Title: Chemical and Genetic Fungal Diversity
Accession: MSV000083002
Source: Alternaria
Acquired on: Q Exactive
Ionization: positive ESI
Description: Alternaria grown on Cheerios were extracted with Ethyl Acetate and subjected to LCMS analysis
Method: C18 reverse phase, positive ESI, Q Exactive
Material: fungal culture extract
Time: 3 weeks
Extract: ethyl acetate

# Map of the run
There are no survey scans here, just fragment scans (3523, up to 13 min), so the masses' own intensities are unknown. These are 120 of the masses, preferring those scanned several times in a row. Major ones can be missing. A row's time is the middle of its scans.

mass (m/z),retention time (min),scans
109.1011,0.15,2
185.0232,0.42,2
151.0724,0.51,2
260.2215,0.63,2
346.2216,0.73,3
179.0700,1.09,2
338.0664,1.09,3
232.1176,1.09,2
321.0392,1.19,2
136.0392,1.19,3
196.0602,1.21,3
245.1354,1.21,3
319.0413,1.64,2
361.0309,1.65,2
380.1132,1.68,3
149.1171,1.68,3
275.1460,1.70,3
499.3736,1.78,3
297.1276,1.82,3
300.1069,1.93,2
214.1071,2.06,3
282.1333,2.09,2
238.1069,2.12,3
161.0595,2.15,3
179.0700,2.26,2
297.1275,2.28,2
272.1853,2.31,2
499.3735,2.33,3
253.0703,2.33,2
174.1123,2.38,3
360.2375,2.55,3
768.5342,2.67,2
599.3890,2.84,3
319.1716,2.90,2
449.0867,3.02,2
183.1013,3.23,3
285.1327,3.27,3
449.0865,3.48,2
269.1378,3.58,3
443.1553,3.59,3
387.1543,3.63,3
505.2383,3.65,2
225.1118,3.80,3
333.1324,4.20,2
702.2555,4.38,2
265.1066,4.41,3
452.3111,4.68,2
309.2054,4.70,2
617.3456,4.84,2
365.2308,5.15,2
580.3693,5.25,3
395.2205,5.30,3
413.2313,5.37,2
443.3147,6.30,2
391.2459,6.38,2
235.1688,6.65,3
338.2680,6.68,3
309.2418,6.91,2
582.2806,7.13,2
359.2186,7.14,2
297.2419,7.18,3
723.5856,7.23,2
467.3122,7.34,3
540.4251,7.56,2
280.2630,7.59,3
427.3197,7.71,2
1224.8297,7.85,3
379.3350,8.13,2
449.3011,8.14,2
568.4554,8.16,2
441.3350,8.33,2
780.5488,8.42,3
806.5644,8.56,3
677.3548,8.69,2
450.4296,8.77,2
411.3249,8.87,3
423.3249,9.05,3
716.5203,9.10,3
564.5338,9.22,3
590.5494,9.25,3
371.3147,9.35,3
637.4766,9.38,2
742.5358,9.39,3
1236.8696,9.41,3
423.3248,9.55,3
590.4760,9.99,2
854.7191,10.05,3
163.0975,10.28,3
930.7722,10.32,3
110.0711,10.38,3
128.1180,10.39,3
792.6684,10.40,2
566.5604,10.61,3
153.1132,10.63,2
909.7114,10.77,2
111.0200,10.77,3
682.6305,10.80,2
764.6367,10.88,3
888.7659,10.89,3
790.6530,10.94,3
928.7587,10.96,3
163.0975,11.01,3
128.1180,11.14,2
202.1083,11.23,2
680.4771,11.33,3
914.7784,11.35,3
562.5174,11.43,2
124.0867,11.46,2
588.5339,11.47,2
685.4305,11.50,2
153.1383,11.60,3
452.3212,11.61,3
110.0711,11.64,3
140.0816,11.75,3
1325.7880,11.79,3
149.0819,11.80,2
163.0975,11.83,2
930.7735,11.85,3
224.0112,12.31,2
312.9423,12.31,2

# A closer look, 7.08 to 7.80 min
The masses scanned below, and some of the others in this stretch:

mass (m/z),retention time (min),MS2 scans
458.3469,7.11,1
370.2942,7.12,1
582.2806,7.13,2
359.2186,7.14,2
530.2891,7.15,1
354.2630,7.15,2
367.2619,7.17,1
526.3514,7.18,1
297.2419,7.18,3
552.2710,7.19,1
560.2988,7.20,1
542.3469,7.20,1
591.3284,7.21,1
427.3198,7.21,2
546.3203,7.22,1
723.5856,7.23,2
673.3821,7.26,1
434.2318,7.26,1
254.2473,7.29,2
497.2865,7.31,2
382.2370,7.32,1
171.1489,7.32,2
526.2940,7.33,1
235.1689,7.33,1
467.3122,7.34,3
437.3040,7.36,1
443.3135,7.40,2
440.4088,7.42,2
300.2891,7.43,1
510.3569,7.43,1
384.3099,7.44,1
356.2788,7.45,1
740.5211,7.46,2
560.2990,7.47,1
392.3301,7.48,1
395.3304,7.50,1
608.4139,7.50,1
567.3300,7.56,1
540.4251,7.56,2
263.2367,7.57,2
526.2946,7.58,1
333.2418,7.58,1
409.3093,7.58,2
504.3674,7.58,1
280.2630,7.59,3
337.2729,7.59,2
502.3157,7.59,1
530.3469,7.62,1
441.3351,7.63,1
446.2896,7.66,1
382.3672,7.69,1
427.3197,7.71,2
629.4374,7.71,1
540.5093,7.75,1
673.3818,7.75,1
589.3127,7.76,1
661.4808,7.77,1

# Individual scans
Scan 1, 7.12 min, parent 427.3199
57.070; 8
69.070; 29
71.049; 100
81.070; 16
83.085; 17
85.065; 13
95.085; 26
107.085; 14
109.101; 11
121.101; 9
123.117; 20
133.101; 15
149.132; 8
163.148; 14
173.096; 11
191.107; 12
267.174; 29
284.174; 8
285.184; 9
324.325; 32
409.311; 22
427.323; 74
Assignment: By mass alone: 163.148 C12H19+, 149.132 C11H17+, 133.101 C10H13+, 123.117 C9H15+, 121.101 C9H13+, 109.101 C8H13+, 107.085 C8H11+, 95.085 C7H11+, 85.065 C5H9O+, 83.085 C6H11+, 81.070 C6H9+, 71.049 C4H7O+, 69.070 C5H9+, 57.070 C4H9+. Formula: undetermined. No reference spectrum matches.

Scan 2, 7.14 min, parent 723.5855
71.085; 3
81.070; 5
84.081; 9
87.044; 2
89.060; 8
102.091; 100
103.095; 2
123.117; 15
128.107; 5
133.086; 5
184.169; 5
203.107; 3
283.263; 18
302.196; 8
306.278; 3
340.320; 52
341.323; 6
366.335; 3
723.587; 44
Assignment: Best ion formula, uncertain: C42H79N2O7+. A better scan would help confirm this. Confidence 0.71.
Peaks:
  81.070 C6H9+
  84.081 C5H10N+
  102.091 C5H12NO+
  123.117 C9H15+
  128.107 C7H14NO+
  184.169 C11H22NO+
  283.263 C18H35O2+
  302.196 C15H28NO5+
  340.320 C21H42NO2+
  723.587 C42H79N2O7+ precursor
Ranked candidates for C42H78N2O7 [M+H]+:
  CCCCCCCCCCCCCCCC(=O)OCCN1C(C)(C)CC(OC(=O)CCC(=O)OC2CC(C)(C)N(CCO)C(C)(C)C2)CC1(C)C (in silico) (0.12)
  something else (0.88)

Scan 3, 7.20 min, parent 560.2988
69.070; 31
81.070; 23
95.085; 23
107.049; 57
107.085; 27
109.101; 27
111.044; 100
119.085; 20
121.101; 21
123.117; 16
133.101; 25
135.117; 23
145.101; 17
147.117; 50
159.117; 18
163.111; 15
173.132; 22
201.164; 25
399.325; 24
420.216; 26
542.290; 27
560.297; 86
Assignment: Best ion formula, uncertain: C34H42NO6+. Confidence 0.61.
Peaks:
  69.070 C5H9+
  81.070 C6H9+
  95.085 C7H11+
  107.049 C7H7O+
  107.085 C8H11+
  109.101 C8H13+
  111.044 C6H7O2+
  119.085 C9H11+
  121.101 C9H13+
  123.117 C9H15+
  133.101 C10H13+
  135.117 C10H15+
  145.101 C11H13+
  147.117 C11H15+
  159.117 C12H15+
  163.111 C11H15O+
  173.132 C13H17+
  201.164 C15H21+
  420.216 C26H30NO4+
  542.290 C34H40NO5+ loss of H2O
  560.297 C34H42NO6+ precursor

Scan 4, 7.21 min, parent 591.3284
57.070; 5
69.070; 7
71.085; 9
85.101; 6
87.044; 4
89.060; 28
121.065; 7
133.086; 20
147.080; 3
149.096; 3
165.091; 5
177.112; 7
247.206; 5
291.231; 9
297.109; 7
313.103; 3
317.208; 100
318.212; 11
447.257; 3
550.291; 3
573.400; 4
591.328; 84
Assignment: By mass alone: 165.091 C10H13O2+, 133.086 C6H13O3+, 121.065 C8H9O+, 89.060 C4H9O2+, 85.101 C6H13+, 71.085 C5H11+, 69.070 C5H9+. Tentative formulas, best first: C34H48NaO7+ 0.28. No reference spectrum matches.

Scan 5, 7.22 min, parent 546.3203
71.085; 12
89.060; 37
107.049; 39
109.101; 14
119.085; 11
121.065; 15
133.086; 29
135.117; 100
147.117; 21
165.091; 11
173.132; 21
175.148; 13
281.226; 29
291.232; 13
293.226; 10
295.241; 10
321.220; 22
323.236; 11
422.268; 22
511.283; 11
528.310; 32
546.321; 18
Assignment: Ion C34H44NO5+, likely [M+H]+ of C34H43NO5; structure open. Confidence 0.85.
Peaks:
  71.085 C5H11+
  107.049 C7H7O+
  109.101 C8H13+
  119.085 C9H11+
  121.065 C8H9O+
  135.117 C10H15+
  147.117 C11H15+
  165.091 C10H13O2+
  173.132 C13H17+
  175.148 C13H19+
  281.226 C21H29+
  291.232 C19H31O2+
  293.226 C22H29+
  295.241 C22H31+
  321.220 C23H29O+
  323.236 C23H31O+
  422.268 C27H36NO3+
  511.283 C34H39O4+ loss of H2O + NH3
  528.310 C34H42NO4+ loss of H2O
  546.321 C34H44NO5+ precursor

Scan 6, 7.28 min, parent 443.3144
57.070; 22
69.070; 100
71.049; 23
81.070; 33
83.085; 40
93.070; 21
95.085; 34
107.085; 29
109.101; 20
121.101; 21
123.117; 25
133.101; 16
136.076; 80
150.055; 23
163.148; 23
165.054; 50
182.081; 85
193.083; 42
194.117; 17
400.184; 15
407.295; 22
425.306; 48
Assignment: Ion C28H43O4+, likely [M+H]+ of C28H42O4; structure open. A better scan would help confirm this. Confidence 0.70.
Peaks:
  57.070 C4H9+
  69.070 C5H9+
  71.049 C4H7O+
  81.070 C6H9+
  83.085 C6H11+
  93.070 C7H9+
  95.085 C7H11+
  107.085 C8H11+
  109.101 C8H13+
  121.101 C9H13+
  123.117 C9H15+
  133.101 C10H13+
  163.148 C12H19+
  165.054 C9H9O3+
  407.295 C28H39O2+ loss of 2 H2O

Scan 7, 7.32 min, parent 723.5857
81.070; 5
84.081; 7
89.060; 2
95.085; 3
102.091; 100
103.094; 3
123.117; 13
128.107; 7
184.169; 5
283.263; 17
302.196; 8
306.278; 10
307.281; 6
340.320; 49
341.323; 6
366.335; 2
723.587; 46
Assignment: Best ion formula, uncertain: C42H79N2O7+. Confidence 0.76.
Peaks:
  81.070 C6H9+
  84.081 C5H10N+
  102.091 C5H12NO+
  123.117 C9H15+
  128.107 C7H14NO+
  184.169 C11H22NO+
  283.263 C18H35O2+
  302.196 C15H28NO5+
  306.278 C20H36NO+
  340.320 C21H42NO2+
  723.587 C42H79N2O7+ precursor

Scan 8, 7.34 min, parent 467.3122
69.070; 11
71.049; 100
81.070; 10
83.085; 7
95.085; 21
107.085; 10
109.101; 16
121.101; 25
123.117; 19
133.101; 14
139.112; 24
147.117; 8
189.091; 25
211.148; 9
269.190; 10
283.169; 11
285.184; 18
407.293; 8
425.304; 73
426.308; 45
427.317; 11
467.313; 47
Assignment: Best ion formula, uncertain: C28H44NaO4+. Confidence 0.56.
Peaks:
  69.070 C5H9+
  71.049 C4H7O+
  81.070 C6H9+
  83.085 C6H11+
  95.085 C7H11+
  107.085 C8H11+
  109.101 C8H13+
  121.101 C9H13+
  123.117 C9H15+
  133.101 C10H13+
  139.112 C9H15O+
  147.117 C11H15+
  189.091 C12H13O2+
  211.148 C16H19+
  269.190 C19H25O+
  283.169 C19H23O2+
  285.184 C19H25O2+
  407.293 C28H39O2+
  425.304 C28H41O3+
  467.313 C28H44NaO4+ precursor

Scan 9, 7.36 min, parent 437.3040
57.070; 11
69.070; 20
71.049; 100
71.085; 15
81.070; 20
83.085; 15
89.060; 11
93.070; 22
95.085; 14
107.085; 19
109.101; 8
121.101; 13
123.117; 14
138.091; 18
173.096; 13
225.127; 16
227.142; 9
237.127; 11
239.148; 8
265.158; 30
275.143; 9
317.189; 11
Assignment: Best ion formula, uncertain: C29H41O3+. This ion alone may not settle the call. Confidence 0.87.
Peaks:
  57.070 C4H9+
  69.070 C5H9+
  71.049 C4H7O+
  71.085 C5H11+
  81.070 C6H9+
  83.085 C6H11+
  93.070 C7H9+
  95.085 C7H11+
  107.085 C8H11+
  109.101 C8H13+
  121.101 C9H13+
  123.117 C9H15+
  173.096 C12H13O+
  225.127 C16H17O+
  227.142 C16H19O+
  237.127 C17H17O+
  265.158 C19H21O+

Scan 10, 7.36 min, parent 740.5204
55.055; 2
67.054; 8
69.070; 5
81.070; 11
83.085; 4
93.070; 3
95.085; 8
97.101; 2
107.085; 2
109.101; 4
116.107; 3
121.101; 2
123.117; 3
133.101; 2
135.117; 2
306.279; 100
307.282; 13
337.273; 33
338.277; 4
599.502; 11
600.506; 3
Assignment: Ion C41H75NO8P+, likely [M+H]+ of C41H74NO8P; structure open. Confidence 0.99. Class: Glycerophospholipids.
Peaks:
  67.054 C5H7+
  69.070 C5H9+
  81.070 C6H9+
  83.085 C6H11+
  95.085 C7H11+
  109.101 C8H13+
  306.279 C20H36NO+
  337.273 C21H37O3+
  599.502 C39H67O4+

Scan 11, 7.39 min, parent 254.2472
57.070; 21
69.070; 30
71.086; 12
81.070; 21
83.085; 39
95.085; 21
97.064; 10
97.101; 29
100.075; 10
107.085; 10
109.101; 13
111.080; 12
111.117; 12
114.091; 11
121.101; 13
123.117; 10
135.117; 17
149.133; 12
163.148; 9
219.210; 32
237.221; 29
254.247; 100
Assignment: Ion C16H32NO+, likely [M+H]+ of C16H31NO; structure open. Confidence 0.75. Class: Fatty Acyls.
Peaks:
  57.070 C4H9+
  69.070 C5H9+
  71.086 C5H11+
  81.070 C6H9+
  83.085 C6H11+
  95.085 C7H11+
  97.064 C6H9O+
  97.101 C7H13+
  100.075 C5H10NO+
  107.085 C8H11+
  109.101 C8H13+
  111.080 C7H11O+
  111.117 C8H15+
  114.091 C6H12NO+
  121.101 C9H13+
  123.117 C9H15+
  135.117 C10H15+
  219.210 C16H27+ loss of H2O + NH3
  237.221 C16H29O+ loss of NH3
  254.247 C16H32NO+ precursor

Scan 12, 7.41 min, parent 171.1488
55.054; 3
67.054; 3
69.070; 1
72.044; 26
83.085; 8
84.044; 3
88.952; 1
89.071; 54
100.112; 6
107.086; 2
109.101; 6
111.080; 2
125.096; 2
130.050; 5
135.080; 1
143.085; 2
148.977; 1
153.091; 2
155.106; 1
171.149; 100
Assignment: Tentatively 3-Cyclohexyl-1,1-dimethylurea, CN(C)C(=O)NC1CCCCC1 (C9H18N2O, [M+H]+). Confidence 0.64.
Peaks:
  55.054 C4H7+
  67.054 C5H7+
  72.044 C3H6NO+ loss of C6H13N
  83.085 C6H11+ loss of C3H8N2O
  84.044 C4H6NO+ loss of C5H13N
  89.071 C3H9N2O+ loss of C6H10
  100.112 C6H14N+ loss of C3H5NO
  107.086 C8H11+
  109.101 C8H13+ loss of CH6N2O
  171.149 C9H19N2O+ precursor
Ranked candidates for C9H18N2O [M+H]+:
  3-Cyclohexyl-1,1-dimethylurea, CN(C)C(=O)NC1CCCCC1 (0.64)
  something else (0.36)

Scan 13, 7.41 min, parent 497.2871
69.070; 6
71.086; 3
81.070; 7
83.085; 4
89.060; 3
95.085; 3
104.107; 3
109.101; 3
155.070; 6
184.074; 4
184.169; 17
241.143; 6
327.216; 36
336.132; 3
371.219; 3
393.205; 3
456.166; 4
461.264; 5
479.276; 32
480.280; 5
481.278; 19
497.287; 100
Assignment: Best ion formula, uncertain: C28H42NaO6+. A better scan would help confirm this. Confidence 0.68.
Peaks:
  69.070 C5H9+
  71.086 C5H11+
  81.070 C6H9+
  83.085 C6H11+
  95.085 C7H11+
  109.101 C8H13+
  155.070 C8H11O3+
  241.143 C13H21O4+
  327.216 C18H31O5+
  371.219 C21H32NaO4+
  479.276 C28H40NaO5+ loss of H2O
  497.287 C28H42NaO6+ precursor

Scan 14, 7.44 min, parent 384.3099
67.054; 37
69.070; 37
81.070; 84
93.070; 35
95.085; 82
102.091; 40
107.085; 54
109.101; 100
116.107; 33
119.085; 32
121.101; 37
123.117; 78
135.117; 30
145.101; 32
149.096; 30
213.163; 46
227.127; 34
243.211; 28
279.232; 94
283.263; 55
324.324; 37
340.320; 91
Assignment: Best ion formula, uncertain: C22H42NO4+. Confidence 0.63.
Peaks:
  67.054 C5H7+
  69.070 C5H9+
  81.070 C6H9+
  93.070 C7H9+
  95.085 C7H11+
  102.091 C5H12NO+
  107.085 C8H11+
  109.101 C8H13+
  116.107 C6H14NO+
  119.085 C9H11+
  121.101 C9H13+
  123.117 C9H15+
  135.117 C10H15+
  145.101 C11H13+
  149.096 C10H13O+
  227.127 C12H19O4+
  279.232 C18H31O2+
  283.263 C18H35O2+
  340.320 C21H42NO2+ loss of CO2

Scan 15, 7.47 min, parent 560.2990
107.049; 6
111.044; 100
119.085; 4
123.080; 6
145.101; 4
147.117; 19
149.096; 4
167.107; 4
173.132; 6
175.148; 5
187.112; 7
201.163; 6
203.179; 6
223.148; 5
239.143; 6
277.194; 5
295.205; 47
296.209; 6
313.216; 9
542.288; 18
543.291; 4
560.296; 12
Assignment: Mass differences fit H2O to 542.288. Tentative formulas, best first: C34H42NO6+ 0.63; C26H46N3O8S+ 0.35. Assuming C34H42NO6+: fragment formulas: 542.288 C34H40NO5+, 313.216 C21H29O2+, 295.205 C21H27O+, 277.194 C21H25+, 239.143 C17H19O+, 223.148 C17H19+, 203.179 C15H23+, 201.163 C15H21+, 187.112 C13H15O+, 175.148 C13H19+, 173.132 C13H17+, 149.096 C10H13O+, 147.117 C11H15+, 145.101 C11H13+, 123.080 C8H11O+, 111.044 C6H7O2+, 107.049 C7H7O+. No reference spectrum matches.

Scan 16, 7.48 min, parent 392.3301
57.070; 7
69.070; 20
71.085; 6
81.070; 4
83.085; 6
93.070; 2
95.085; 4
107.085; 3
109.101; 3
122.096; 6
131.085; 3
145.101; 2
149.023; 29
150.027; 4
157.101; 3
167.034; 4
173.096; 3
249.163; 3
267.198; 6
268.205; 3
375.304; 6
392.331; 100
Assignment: Mass differences fit NH3 to 375.304. By mass alone: 157.101 C12H13+, 145.101 C11H13+, 131.085 C10H11+, 122.096 C8H12N+, 109.101 C8H13+, 107.085 C8H11+, 95.085 C7H11+, 93.070 C7H9+, 83.085 C6H11+, 81.070 C6H9+, 71.085 C5H11+, 69.070 C5H9+, 57.070 C4H9+. Formula: undetermined. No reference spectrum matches.

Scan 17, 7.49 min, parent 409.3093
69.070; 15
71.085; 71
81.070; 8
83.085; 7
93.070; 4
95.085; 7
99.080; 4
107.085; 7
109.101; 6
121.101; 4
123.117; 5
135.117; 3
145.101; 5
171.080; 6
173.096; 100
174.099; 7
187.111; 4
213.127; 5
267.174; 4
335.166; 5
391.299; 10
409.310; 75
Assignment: Ion formula C28H41O2+; adduct and structure open. A better scan would help confirm this. Confidence 0.96.
Peaks:
  69.070 C5H9+
  71.085 C5H11+
  81.070 C6H9+
  83.085 C6H11+
  95.085 C7H11+
  107.085 C8H11+
  109.101 C8H13+
  123.117 C9H15+
  145.101 C11H13+
  171.080 C12H11O+
  173.096 C12H13O+
  187.111 C13H15O+
  213.127 C15H17O+
  267.174 C19H23O+
  391.299 C28H39O+ loss of H2O
  409.310 C28H41O2+ precursor

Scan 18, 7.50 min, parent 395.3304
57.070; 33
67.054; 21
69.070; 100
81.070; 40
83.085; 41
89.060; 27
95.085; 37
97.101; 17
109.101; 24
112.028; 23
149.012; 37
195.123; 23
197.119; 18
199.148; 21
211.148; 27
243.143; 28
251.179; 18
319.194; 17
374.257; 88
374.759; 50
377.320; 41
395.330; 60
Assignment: Best ion formula, uncertain: C28H43O+. Confidence 0.63.
Peaks:
  57.070 C4H9+
  67.054 C5H7+
  69.070 C5H9+
  81.070 C6H9+
  83.085 C6H11+
  95.085 C7H11+
  97.101 C7H13+
  109.101 C8H13+
  199.148 C15H19+
  211.148 C16H19+
  251.179 C19H23+
  377.320 C28H41+ loss of H2O
  395.330 C28H43O+ precursor

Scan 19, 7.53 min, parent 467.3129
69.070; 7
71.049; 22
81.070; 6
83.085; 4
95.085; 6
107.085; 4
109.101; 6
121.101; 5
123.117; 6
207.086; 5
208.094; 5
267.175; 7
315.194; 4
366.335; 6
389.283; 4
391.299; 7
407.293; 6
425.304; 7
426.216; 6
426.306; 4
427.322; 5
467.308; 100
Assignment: By mass alone: 123.117 C9H15+, 121.101 C9H13+, 109.101 C8H13+, 107.085 C8H11+, 95.085 C7H11+, 83.085 C6H11+, 81.070 C6H9+, 71.049 C4H7O+, 69.070 C5H9+. Formula: undetermined. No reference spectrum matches.

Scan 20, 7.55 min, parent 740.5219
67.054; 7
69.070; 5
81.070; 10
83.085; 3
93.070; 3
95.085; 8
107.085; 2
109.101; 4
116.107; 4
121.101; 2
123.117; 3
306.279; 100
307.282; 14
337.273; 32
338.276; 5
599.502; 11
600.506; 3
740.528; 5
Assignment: Ion C41H75NO8P+, likely [M+H]+ of C41H74NO8P; structure open. Confidence 0.99. Class: Glycerophospholipids.
Peaks:
  67.054 C5H7+
  69.070 C5H9+
  81.070 C6H9+
  95.085 C7H11+
  109.101 C8H13+
  306.279 C20H36NO+
  337.273 C21H37O3+
  599.502 C39H67O4+
  740.528 C41H75NO8P+ precursor

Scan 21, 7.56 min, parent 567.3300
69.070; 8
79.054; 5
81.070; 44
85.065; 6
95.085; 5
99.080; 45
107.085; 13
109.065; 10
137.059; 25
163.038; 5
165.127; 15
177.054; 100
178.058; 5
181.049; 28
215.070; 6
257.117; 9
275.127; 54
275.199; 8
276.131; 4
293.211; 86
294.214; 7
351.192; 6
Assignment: Tentative formulas, best first: C34H47O7+ 0.79. Assuming C34H47O7+: assigned product ions: 293.211 C18H29O3+, 275.127 C16H19O4+, 257.117 C16H17O3+, 215.070 C13H11O3+, 181.049 C9H9O4+, 177.054 C10H9O3+, 165.127 C11H17O+, 163.038 C9H7O3+, 137.059 C8H9O2+, 109.065 C7H9O+, 107.085 C8H11+, 99.080 C6H11O+, 95.085 C7H11+, 85.065 C5H9O+, 81.070 C6H9+, 79.054 C6H7+, 69.070 C5H9+. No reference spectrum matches.

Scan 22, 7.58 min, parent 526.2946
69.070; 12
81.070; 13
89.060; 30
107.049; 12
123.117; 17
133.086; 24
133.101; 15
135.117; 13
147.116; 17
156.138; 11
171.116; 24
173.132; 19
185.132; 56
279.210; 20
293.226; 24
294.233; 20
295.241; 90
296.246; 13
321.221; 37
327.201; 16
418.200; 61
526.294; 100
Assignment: Best ion formula, uncertain: C34H40NO4+. A better scan would help confirm this. Confidence 0.85.
Peaks:
  69.070 C5H9+
  81.070 C6H9+
  107.049 C7H7O+
  123.117 C9H15+
  133.101 C10H13+
  135.117 C10H15+
  147.116 C11H15+
  156.138 C9H18NO+
  171.116 C13H15+
  173.132 C13H17+
  185.132 C14H17+
  279.210 C21H27+
  293.226 C22H29+
  294.233 C22H30+•
  295.241 C22H31+
  321.221 C23H29O+
  418.200 C26H28NO4+
  526.294 C34H40NO4+ precursor

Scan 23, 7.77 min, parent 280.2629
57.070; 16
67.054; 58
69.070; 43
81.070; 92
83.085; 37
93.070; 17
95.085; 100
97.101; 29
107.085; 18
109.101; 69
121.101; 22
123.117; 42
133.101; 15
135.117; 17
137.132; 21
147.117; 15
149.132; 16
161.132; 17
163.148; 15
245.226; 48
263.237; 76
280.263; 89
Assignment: Tentatively the lipid FA 18:2 amide (C18H33NO, [M+H]+). Confidence 0.66.
Peaks:
  57.070 C4H9+
  67.054 C5H7+
  69.070 C5H9+
  81.070 C6H9+
  83.085 C6H11+
  93.070 C7H9+
  95.085 C7H11+
  97.101 C7H13+
  107.085 C8H11+
  109.101 C8H13+
  121.101 C9H13+
  123.117 C9H15+
  133.101 C10H13+
  135.117 C10H15+
  137.132 C10H17+
  147.117 C11H15+
  149.132 C11H17+
  163.148 C12H19+
  245.226 C18H29+ loss of H2O + NH3
  263.237 C18H31O+ loss of NH3
  280.263 C18H34NO+ precursor

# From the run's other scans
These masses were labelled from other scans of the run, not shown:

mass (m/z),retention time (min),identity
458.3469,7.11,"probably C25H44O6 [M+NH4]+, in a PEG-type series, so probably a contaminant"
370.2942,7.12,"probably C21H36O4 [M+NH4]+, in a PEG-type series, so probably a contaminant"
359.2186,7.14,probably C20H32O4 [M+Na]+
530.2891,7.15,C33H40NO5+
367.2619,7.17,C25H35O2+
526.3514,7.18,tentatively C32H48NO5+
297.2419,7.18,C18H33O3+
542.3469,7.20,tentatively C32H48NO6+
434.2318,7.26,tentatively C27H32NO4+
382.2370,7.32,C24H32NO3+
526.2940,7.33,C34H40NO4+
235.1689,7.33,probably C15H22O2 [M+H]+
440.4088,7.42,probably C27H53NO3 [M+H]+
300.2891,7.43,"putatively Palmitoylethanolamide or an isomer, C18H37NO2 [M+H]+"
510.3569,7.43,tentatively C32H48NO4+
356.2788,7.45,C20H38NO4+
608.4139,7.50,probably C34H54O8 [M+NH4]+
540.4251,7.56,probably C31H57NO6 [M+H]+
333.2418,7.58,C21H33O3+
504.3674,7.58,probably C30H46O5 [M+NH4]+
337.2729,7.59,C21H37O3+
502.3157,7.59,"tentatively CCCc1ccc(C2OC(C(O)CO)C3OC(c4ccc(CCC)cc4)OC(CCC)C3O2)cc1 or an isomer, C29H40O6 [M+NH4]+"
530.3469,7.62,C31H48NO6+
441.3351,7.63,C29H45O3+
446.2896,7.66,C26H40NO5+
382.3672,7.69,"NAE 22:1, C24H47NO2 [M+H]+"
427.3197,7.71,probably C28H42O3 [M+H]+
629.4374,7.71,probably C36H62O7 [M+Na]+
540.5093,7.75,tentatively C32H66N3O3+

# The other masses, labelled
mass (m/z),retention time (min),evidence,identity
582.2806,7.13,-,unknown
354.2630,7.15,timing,probably [M+NH4]+ of the molecule that gives 359.2186 (C20H32O4)
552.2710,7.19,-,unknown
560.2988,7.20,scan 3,tentatively C34H42NO6+
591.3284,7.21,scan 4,unknown
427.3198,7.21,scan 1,unknown
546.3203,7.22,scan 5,probably C34H43NO5 [M+H]+
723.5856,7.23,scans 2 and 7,tentatively C42H79N2O7+
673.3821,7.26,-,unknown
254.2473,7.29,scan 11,probably C16H31NO [M+H]+
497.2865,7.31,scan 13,tentatively C28H42NaO6+
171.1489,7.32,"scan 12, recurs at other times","tentatively 3-Cyclohexyl-1,1-dimethylurea, C9H18N2O [M+H]+ (perhaps background, or a peak's tail)"
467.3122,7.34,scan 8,tentatively C28H44NaO4+
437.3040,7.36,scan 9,tentatively C29H41O3+
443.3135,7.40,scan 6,probably C28H42O4 [M+H]+
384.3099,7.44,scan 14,tentatively C22H42NO4+
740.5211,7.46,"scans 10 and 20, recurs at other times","probably C41H74NO8P [M+H]+ (perhaps background, or a peak's tail)"
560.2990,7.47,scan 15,unknown
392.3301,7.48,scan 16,unknown
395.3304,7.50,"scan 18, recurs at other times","tentatively C28H43O+ (perhaps background, or a peak's tail)"
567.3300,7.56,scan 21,unknown
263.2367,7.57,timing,probably [M+H-NH3]+ of the molecule that gives 280.2630 (tentatively FA 18:2 amide)
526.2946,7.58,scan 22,tentatively C34H40NO4+
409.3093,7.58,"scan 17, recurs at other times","probably C28H41O2+ (perhaps background, or a peak's tail)"
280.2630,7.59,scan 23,"tentatively FA 18:2 amide, C18H33NO [M+H]+"
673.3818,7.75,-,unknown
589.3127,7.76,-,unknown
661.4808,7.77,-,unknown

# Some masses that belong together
- At 7.14 min, 2 masses probably come from one molecule, C20H32O4: 359.2186 [M+Na]+ and 354.2630 [M+NH4]+.
- At 7.59 min, 2 masses probably come from one molecule, tentatively FA 18:2 amide (C18H33NO): 280.2630 [M+H]+ and 263.2367 [M+H-NH3]+.